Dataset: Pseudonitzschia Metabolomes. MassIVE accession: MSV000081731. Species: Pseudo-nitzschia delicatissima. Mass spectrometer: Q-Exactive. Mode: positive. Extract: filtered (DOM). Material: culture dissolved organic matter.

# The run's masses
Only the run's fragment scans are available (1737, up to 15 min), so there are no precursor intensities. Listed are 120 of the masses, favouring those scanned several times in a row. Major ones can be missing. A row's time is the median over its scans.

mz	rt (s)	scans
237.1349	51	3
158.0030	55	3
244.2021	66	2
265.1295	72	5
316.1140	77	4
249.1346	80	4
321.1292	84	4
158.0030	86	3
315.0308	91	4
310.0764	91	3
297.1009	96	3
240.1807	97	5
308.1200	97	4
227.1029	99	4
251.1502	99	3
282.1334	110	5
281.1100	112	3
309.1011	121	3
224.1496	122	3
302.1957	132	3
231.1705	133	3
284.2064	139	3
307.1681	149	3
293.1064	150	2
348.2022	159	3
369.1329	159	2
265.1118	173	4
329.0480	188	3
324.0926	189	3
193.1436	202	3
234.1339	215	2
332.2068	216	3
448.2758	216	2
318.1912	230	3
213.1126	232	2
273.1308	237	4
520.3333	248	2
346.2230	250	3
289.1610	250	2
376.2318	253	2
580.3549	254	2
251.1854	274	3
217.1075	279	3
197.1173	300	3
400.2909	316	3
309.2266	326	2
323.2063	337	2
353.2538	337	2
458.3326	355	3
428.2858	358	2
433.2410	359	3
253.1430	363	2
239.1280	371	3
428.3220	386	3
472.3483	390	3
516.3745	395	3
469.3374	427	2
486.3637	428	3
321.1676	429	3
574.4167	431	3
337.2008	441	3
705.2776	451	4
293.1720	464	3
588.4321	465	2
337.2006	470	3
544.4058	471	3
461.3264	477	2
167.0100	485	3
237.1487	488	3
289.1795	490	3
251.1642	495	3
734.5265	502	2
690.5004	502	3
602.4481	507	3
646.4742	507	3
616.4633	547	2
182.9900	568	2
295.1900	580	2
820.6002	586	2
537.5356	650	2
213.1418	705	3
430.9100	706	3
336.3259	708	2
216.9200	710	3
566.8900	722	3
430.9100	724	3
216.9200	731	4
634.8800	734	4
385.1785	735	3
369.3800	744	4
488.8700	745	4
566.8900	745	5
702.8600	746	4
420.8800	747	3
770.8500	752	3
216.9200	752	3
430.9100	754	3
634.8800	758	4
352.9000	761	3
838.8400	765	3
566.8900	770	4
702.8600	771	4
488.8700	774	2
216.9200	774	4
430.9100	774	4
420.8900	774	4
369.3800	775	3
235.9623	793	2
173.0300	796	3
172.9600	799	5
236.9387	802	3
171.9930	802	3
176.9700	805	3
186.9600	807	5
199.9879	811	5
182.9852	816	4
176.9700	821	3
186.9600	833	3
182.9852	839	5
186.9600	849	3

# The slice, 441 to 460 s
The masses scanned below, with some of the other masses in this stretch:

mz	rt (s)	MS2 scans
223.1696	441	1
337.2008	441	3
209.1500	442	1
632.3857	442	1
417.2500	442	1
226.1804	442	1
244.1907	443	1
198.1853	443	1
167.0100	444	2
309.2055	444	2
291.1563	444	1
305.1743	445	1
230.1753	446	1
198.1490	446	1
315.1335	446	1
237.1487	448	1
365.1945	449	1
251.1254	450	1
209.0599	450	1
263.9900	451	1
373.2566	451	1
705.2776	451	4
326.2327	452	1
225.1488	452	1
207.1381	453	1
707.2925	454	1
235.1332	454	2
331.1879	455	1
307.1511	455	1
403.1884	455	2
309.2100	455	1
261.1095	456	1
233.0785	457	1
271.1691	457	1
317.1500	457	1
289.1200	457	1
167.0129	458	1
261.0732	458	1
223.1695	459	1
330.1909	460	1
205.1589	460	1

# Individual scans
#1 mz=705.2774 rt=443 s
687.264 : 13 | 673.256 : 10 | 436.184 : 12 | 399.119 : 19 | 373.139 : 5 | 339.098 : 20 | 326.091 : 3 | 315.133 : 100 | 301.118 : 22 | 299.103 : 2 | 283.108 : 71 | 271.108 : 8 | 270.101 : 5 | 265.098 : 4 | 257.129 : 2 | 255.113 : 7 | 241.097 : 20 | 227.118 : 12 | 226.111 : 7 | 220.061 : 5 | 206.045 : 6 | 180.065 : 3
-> Likely formula C36H40N4O11 ([M+H]+, ion C36H41N4O11+).
Assigned peaks: 687.264 C36H39N4O10+ (loss of H2O); 399.119 C20H19N2O7+; 373.139 C19H21N2O6+; 339.098 C18H15N2O5+; 315.133 C17H19N2O4+; 301.118 C16H17N2O4+; 283.108 C16H15N2O3+; 271.108 C15H15N2O3+; 265.098 C16H13N2O2+; 255.113 C15H15N2O2+; 241.097 C14H13N2O2+; 227.118 C14H15N2O+; 220.061 C11H10NO4+; 206.045 C10H8NO4+

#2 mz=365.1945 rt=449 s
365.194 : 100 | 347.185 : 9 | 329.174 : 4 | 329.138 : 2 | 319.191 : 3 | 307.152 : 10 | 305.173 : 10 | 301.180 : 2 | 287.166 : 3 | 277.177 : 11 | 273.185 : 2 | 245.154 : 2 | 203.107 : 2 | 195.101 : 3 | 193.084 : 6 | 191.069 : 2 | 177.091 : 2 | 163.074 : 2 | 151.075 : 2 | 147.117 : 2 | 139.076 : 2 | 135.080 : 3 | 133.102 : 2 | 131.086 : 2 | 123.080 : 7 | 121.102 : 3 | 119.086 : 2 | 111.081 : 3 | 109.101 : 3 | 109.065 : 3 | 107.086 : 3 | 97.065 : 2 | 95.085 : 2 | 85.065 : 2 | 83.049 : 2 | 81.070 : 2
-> Ion formula probably C18H30NaO6+. This scan alone may not settle the call.
Assigned peaks: 365.194 precursor; 347.185 C18H28NaO5+ (loss of H2O); 307.152 C15H24NaO5+ (loss of C3H6O); 305.173 C16H26NaO4+ (loss of C2H4O2); 287.166 C18H23O3+; 277.177 C15H26NaO3+ (loss of C3H4O3); 273.185 C18H25O2+; 245.154 C16H21O2+; 193.084 C9H14NaO3+ (loss of C9H16O3); 191.069 C9H12NaO3+ (loss of C9H18O3); 177.091 C11H13O2+; 151.075 C9H11O2+; 147.117 C11H15+; 139.076 C8H11O2+; 135.080 C9H11O+; 133.102 C10H13+; 131.086 C10H11+; 123.080 C8H11O+; 121.102 C9H13+; 119.086 C9H11+; 111.081 C7H11O+; 109.101 C8H13+; 109.065 C7H9O+; 107.086 C8H11+; 97.065 C6H9O+; 95.085 C7H11+; 85.065 C5H9O+; 83.049 C5H7O+; 81.070 C6H9+

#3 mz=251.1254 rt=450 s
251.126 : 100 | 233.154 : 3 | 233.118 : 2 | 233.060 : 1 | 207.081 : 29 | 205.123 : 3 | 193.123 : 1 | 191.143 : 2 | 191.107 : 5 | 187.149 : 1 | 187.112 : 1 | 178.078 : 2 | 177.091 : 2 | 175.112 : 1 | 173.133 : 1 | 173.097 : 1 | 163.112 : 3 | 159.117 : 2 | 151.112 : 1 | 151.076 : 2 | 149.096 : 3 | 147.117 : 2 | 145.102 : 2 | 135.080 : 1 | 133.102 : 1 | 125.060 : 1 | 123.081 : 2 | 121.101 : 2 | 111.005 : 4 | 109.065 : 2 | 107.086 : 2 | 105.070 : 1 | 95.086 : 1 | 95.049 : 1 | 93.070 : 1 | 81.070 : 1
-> Ion formula probably C12H20NaO4+. This scan alone may not settle the call.

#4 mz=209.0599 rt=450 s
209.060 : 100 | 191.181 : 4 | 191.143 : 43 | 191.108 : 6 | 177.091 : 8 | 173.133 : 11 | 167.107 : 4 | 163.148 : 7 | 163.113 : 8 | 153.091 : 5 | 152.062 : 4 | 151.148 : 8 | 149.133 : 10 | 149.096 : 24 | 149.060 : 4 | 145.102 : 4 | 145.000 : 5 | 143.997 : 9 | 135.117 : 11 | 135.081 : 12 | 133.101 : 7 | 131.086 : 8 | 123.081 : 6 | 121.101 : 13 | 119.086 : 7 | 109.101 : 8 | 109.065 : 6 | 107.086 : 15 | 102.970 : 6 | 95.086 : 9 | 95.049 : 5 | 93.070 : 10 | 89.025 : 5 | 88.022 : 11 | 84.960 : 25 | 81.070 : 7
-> Ion formula probably C14H9O2+. Some main peaks are unassigned, so the spectrum may be mixed.

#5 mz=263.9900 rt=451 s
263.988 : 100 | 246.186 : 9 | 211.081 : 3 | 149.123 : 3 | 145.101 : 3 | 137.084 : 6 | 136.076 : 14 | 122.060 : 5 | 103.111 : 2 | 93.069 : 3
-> Likely inorganic or metal-containing ion. This scan alone may not settle the call.

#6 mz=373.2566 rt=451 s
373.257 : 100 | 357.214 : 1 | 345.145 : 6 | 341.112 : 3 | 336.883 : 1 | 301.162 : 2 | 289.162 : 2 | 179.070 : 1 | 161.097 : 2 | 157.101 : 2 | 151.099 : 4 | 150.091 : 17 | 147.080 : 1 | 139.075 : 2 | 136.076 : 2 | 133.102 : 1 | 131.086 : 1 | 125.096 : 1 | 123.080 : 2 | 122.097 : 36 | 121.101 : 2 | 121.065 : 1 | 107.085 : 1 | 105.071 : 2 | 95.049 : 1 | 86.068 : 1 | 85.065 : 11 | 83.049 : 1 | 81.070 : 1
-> Ion formula probably C18H38NaO6+. This ion alone may not settle the call.

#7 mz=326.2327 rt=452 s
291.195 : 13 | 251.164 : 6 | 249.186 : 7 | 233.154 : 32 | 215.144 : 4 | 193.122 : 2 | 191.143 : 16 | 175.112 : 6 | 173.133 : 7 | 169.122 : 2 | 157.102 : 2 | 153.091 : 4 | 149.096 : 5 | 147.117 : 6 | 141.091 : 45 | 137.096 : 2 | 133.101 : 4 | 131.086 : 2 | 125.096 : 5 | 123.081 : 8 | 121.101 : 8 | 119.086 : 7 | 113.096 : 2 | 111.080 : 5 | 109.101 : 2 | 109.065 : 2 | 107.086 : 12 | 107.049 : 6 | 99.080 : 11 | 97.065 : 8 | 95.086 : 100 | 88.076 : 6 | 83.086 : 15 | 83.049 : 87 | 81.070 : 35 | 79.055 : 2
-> The ion is C18H32NO4+.
Assigned peaks: 291.195 C18H27O3+ (loss of H2O + NH3); 251.164 C15H23O3+ (loss of C3H9NO); 249.186 C16H25O2+ (loss of C2H7NO2); 233.154 C15H21O2+; 215.144 C15H19O+; 191.143 C13H19O+ (loss of C5H13NO3); 175.112 C12H15O+; 173.133 C13H17+; 153.091 C9H13O2+ (loss of C9H19NO2); 149.096 C10H13O+ (loss of C8H19NO3); 147.117 C11H15+ (loss of C7H17NO4); 141.091 C8H13O2+ (loss of C10H19NO2); 133.101 C10H13+ (loss of C8H19NO4); 125.096 C8H13O+; 123.081 C8H11O+; 121.101 C9H13+; 119.086 C9H11+; 111.080 C7H11O+; 107.086 C8H11+; 107.049 C7H7O+; 99.080 C6H11O+; 97.065 C6H9O+; 95.086 C7H11+; 83.086 C6H11+; 83.049 C5H7O+; 81.070 C6H9+

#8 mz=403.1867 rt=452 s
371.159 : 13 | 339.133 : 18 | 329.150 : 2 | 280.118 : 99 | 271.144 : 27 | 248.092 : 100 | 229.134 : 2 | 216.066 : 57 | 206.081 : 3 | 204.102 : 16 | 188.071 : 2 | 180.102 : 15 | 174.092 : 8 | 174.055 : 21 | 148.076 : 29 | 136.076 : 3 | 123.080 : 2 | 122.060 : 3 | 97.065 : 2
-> Likely formula C21H26N2O6 ([M+H]+, ion C21H27N2O6+).
Assigned peaks: 371.159 C20H23N2O5+ (loss of CH4O); 339.133 C19H19N2O4+; 280.118 C14H18NO5+ (loss of C7H9NO); 271.144 C16H19N2O2+ (loss of C5H8O4); 248.092 C13H14NO4+ (loss of C8H13NO2); 216.066 C12H10NO3+ (loss of C9H17NO3); 204.102 C12H14NO2+ (loss of C9H13NO4); 180.102 C10H14NO2+; 174.092 C11H12NO+; 174.055 C10H8NO2+; 148.076 C9H10NO+

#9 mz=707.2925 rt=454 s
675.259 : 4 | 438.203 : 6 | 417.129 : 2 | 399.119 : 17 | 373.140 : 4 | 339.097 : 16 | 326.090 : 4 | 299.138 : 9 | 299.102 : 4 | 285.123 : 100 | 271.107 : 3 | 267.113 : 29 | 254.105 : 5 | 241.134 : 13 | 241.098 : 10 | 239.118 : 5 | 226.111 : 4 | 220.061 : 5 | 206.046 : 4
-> Ion formula probably C36H43N4O11+.
Assigned peaks: 438.203 C24H28N3O5+; 399.119 C20H19N2O7+; 373.140 C19H21N2O6+; 339.097 C18H15N2O5+; 299.138 C17H19N2O3+; 285.123 C16H17N2O3+; 267.113 C16H15N2O2+; 241.134 C15H17N2O+; 241.098 C14H13N2O2+; 239.118 C15H15N2O+; 220.061 C11H10NO4+

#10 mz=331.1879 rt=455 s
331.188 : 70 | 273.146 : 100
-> Ion formula probably C18H28NaO4+.
Assigned peaks: 331.188 precursor; 273.146 C15H22NaO3+ (loss of C3H6O)

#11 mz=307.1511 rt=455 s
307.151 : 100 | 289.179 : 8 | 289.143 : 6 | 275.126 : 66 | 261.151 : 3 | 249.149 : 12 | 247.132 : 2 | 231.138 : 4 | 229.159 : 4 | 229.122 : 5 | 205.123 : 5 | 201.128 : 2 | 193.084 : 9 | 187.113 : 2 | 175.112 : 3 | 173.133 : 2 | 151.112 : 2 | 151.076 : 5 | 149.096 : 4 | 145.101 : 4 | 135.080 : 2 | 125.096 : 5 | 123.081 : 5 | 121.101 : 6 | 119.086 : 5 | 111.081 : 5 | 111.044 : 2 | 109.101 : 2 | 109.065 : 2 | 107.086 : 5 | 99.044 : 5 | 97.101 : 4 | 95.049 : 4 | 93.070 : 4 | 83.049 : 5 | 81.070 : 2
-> Likely formula C15H24O5 ([M+Na]+, ion C15H24NaO5+). This scan alone may not settle the call.
Assigned peaks: 307.151 precursor; 275.126 C14H20NaO4+ (loss of CH4O); 249.149 C15H21O3+; 231.138 C15H19O2+; 229.122 C15H17O2+; 205.123 C13H17O2+; 193.084 C9H14NaO3+ (loss of C6H10O2); 175.112 C12H15O+; 151.076 C9H11O2+ (loss of C6H13NaO3); 149.096 C10H13O+ (loss of C5H11NaO4); 145.101 C11H13+; 125.096 C8H13O+ (loss of C7H11NaO4); 123.081 C8H11O+ (loss of C7H13NaO4); 121.101 C9H13+ (loss of C6H11NaO5); 119.086 C9H11+ (loss of C6H13NaO5); 111.081 C7H11O+ (loss of C8H13NaO4); 107.086 C8H11+; 99.044 C5H7O2+; 97.101 C7H13+; 95.049 C6H7O+; 93.070 C7H9+; 83.049 C5H7O+

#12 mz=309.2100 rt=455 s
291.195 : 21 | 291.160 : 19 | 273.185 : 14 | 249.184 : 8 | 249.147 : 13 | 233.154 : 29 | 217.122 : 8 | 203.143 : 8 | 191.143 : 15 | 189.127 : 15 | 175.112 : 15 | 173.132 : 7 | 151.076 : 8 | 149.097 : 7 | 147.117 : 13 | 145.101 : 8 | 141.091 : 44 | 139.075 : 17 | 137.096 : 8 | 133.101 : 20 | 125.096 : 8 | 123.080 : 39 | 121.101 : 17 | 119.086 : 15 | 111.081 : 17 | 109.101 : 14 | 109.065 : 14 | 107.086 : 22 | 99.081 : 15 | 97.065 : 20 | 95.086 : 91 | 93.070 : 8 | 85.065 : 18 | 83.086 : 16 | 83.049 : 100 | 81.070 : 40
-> By mass alone: 173.132 C13H17+, 147.117 C11H15+, 145.101 C11H13+, 133.101 C10H13+, 121.101 C9H13+, 119.086 C9H11+, 109.101 C8H13+, 109.065 C7H9O+, 107.086 C8H11+, 99.081 C6H11O+, 97.065 C6H9O+, 95.086 C7H11+, 93.070 C7H9+, 85.065 C5H9O+, 83.086 C6H11+, 83.049 C5H7O+, 81.070 C6H9+. No confident formula. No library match.

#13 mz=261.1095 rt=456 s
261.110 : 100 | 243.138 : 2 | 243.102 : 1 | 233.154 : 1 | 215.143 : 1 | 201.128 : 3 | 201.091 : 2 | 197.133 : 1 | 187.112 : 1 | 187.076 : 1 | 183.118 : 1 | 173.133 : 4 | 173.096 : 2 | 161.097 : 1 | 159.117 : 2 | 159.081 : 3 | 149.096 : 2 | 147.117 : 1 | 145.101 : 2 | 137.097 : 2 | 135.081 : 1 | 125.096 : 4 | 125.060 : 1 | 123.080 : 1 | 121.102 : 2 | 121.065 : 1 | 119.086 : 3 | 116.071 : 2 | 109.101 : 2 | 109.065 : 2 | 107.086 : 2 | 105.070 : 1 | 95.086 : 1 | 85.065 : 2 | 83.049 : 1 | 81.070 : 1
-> Likely formula C13H18O4 ([M+Na]+, ion C13H18NaO4+). This scan alone may not settle the call.
Assigned peaks: 261.110 precursor; 201.091 C13H13O2+; 187.112 C13H15O+; 187.076 C12H11O2+; 173.096 C12H13O+; 161.097 C11H13O+ (loss of C2H5NaO3); 159.117 C12H15+ (loss of CH3NaO4); 159.081 C11H11O+; 149.096 C10H13O+ (loss of C3H5NaO3); 147.117 C11H15+ (loss of C2H3NaO4); 145.101 C11H13+ (loss of C2H5NaO4); 137.097 C9H13O+ (loss of C4H5NaO3); 135.081 C9H11O+ (loss of C4H7NaO3); 125.096 C8H13O+ (loss of C5H5NaO3); 125.060 C7H9O2+ (loss of C6H9NaO2); 123.080 C8H11O+ (loss of C5H7NaO3); 121.102 C9H13+ (loss of C4H5NaO4); 121.065 C8H9O+ (loss of C5H9NaO3); 119.086 C9H11+ (loss of C4H7NaO4); 109.101 C8H13+ (loss of C5H5NaO4); 109.065 C7H9O+ (loss of C6H9NaO3); 107.086 C8H11+ (loss of C5H7NaO4); 105.070 C8H9+ (loss of C5H9NaO4); 95.086 C7H11+ (loss of C6H7NaO4); 85.065 C5H9O+ (loss of C8H9NaO3); 83.049 C5H7O+ (loss of C8H11NaO3); 81.070 C6H9+ (loss of C7H9NaO4)

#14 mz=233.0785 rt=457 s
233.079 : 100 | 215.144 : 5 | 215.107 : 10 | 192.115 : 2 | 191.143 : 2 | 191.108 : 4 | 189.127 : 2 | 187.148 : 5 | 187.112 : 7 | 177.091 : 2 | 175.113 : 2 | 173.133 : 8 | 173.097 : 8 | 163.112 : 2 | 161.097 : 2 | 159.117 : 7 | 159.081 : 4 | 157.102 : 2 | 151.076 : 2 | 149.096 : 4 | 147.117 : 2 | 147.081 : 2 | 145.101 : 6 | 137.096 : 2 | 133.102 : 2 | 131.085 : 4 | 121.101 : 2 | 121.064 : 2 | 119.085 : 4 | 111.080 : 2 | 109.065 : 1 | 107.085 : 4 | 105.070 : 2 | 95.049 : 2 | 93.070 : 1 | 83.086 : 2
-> Likely formula C11H14O4 ([M+Na]+, ion C11H14NaO4+).

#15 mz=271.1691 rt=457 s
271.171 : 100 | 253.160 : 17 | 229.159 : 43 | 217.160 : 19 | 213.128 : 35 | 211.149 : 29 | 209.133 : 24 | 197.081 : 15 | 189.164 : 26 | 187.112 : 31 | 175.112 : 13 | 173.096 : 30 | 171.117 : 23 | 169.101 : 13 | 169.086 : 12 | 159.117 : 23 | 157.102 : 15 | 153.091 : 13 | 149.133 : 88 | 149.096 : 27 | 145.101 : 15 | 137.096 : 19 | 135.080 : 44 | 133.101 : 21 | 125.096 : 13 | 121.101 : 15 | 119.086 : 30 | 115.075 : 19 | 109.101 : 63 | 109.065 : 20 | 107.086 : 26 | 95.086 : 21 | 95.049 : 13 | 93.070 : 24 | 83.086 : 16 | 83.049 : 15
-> Ion formula probably C18H23O2+.
Assigned peaks: 271.171 precursor; 229.159 C16H21O+ (loss of C2H2O); 217.160 C15H21O+ (loss of C3H2O); 213.128 C15H17O+ (loss of C3H6O); 211.149 C16H19+ (loss of C2H4O2); 209.133 C16H17+ (loss of C2H6O2); 189.164 C14H21+ (loss of C4H2O2); 187.112 C13H15O+ (loss of C5H8O); 175.112 C12H15O+ (loss of C6H8O); 173.096 C12H13O+ (loss of C6H10O); 171.117 C13H15+ (loss of C5H8O2); 169.101 C13H13+ (loss of C5H10O2); 159.117 C12H15+ (loss of C6H8O2); 157.102 C12H13+ (loss of C6H10O2); 153.091 C9H13O2+ (loss of C9H10); 149.133 C11H17+ (loss of C7H6O2); 149.096 C10H13O+ (loss of C8H10O); 145.101 C11H13+ (loss of C7H10O2); 137.096 C9H13O+ (loss of C9H10O); 135.080 C9H11O+ (loss of C9H12O); 133.101 C10H13+ (loss of C8H10O2); 125.096 C8H13O+ (loss of C10H10O); 121.101 C9H13+ (loss of C9H10O2); 119.086 C9H11+ (loss of C9H12O2); 115.075 C6H11O2+ (loss of C12H12); 109.101 C8H13+ (loss of C10H10O2); 109.065 C7H9O+ (loss of C11H14O); 107.086 C8H11+ (loss of C10H12O2); 95.086 C7H11+ (loss of C11H12O2); 95.049 C6H7O+ (loss of C12H16O); 93.070 C7H9+ (loss of C11H14O2); 83.086 C6H11+ (loss of C12H12O2); 83.049 C5H7O+ (loss of C13H16O)

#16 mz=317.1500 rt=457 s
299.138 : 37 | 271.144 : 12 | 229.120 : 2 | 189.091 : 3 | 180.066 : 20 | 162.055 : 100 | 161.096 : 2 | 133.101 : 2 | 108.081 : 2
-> Likely formula C17H20N2O4 ([M+H]+, ion C17H21N2O4+).
Assigned peaks: 299.138 C17H19N2O3+ (loss of H2O); 271.144 C16H19N2O2+ (loss of CH2O2); 180.066 C9H10NO3+ (loss of C8H11NO); 162.055 C9H8NO2+ (loss of C8H13NO2)

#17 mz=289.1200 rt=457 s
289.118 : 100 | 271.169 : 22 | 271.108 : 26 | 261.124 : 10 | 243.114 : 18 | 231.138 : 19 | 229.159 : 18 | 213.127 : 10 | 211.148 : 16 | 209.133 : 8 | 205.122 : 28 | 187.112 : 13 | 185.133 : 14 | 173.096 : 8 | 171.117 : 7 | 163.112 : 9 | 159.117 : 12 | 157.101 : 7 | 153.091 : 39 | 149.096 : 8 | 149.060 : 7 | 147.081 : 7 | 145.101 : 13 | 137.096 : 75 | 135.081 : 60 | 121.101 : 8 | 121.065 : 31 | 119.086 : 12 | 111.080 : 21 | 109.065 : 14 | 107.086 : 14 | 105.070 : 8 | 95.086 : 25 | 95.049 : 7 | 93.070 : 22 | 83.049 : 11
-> Precursor loses CH2O2 to 243.114. Candidate ion formulas, none certain: C13H22O5P+, score 0.69; C18H18NaO2+, score 0.09. The first would be C13H21O5P as [M+H]+. Assuming C13H22O5P+: assigned ions: 243.114 C12H20O3P+, 205.122 C13H17O2+, 187.112 C13H15O+, 173.096 C12H13O+, 163.112 C11H15O+, 159.117 C12H15+, 157.101 C12H13+, 153.091 C9H13O2+, 149.096 C10H13O+, 149.060 C9H9O2+, 147.081 C10H11O+, 145.101 C11H13+, 137.096 C9H13O+, 135.081 C9H11O+, 121.101 C9H13+, 121.065 C8H9O+, 119.086 C9H11+, 111.080 C7H11O+, 109.065 C7H9O+, 107.086 C8H11+, 105.070 C8H9+, 95.086 C7H11+, 95.049 C6H7O+, 93.070 C7H9+, 83.049 C5H7O+. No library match.

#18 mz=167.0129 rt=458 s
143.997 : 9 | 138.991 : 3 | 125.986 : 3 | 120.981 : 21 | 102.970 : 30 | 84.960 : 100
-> Likely inorganic or metal-containing ion.

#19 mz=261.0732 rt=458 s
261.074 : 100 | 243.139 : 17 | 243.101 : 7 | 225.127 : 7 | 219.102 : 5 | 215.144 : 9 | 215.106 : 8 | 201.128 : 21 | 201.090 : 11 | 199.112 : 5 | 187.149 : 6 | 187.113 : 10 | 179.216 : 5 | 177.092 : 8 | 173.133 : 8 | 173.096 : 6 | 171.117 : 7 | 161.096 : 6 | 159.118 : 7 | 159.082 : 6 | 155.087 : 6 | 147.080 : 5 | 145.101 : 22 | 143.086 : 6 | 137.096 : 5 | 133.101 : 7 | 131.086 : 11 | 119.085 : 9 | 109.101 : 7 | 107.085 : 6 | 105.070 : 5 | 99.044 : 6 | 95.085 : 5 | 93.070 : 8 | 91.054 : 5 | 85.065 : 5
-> Likely formula C12H14O5 ([M+Na]+, ion C12H14NaO5+).

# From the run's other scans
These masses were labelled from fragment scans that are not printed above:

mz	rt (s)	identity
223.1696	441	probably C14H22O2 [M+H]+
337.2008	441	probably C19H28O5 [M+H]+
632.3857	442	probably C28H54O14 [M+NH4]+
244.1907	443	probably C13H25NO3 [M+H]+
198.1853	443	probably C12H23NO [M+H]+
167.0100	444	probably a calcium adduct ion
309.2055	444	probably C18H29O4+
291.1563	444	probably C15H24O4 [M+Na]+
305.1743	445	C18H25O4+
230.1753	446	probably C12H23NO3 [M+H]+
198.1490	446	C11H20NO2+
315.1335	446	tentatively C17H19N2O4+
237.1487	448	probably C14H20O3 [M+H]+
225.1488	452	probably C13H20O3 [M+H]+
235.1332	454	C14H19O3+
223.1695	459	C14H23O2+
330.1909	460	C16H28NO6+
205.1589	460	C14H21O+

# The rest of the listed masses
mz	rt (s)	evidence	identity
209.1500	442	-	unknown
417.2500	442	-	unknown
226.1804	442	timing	probably [M+H-H2O]+ of the molecule that gives 244.1907 (C13H25NO3)
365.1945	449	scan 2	tentatively C18H30NaO6+
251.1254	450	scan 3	tentatively C12H20NaO4+
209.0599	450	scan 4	tentatively C14H9O2+ (the spectrum may be mixed)
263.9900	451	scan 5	probably an inorganic or metal-containing ion
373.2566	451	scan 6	tentatively C18H38NaO6+
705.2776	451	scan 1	probably C36H40N4O11 [M+H]+
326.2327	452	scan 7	C18H32NO4+
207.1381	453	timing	probably [M+H-H2O]+ of the molecule that gives 225.1488 (C13H20O3)
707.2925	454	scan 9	tentatively C36H43N4O11+
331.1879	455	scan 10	tentatively C18H28NaO4+
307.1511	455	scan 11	probably C15H24O5 [M+Na]+
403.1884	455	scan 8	probably C21H26N2O6 [M+H]+
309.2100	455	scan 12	unknown
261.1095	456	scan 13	probably C13H18O4 [M+Na]+
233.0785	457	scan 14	probably C11H14O4 [M+Na]+
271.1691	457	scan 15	tentatively C18H23O2+
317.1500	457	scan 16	probably C17H20N2O4 [M+H]+
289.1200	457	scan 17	unknown
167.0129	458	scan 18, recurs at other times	probably an inorganic or metal-containing ion (perhaps background, or a peak's tail)
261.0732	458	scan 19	probably C12H14O5 [M+Na]+

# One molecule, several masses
- At 443 s, 2 masses probably come from one molecule, C13H25NO3: 244.1907 [M+H]+ and 226.1804 [M+H-H2O]+.
- At 452 s, 2 masses probably come from one molecule, C13H20O3: 225.1488 [M+H]+ and 207.1381 [M+H-H2O]+.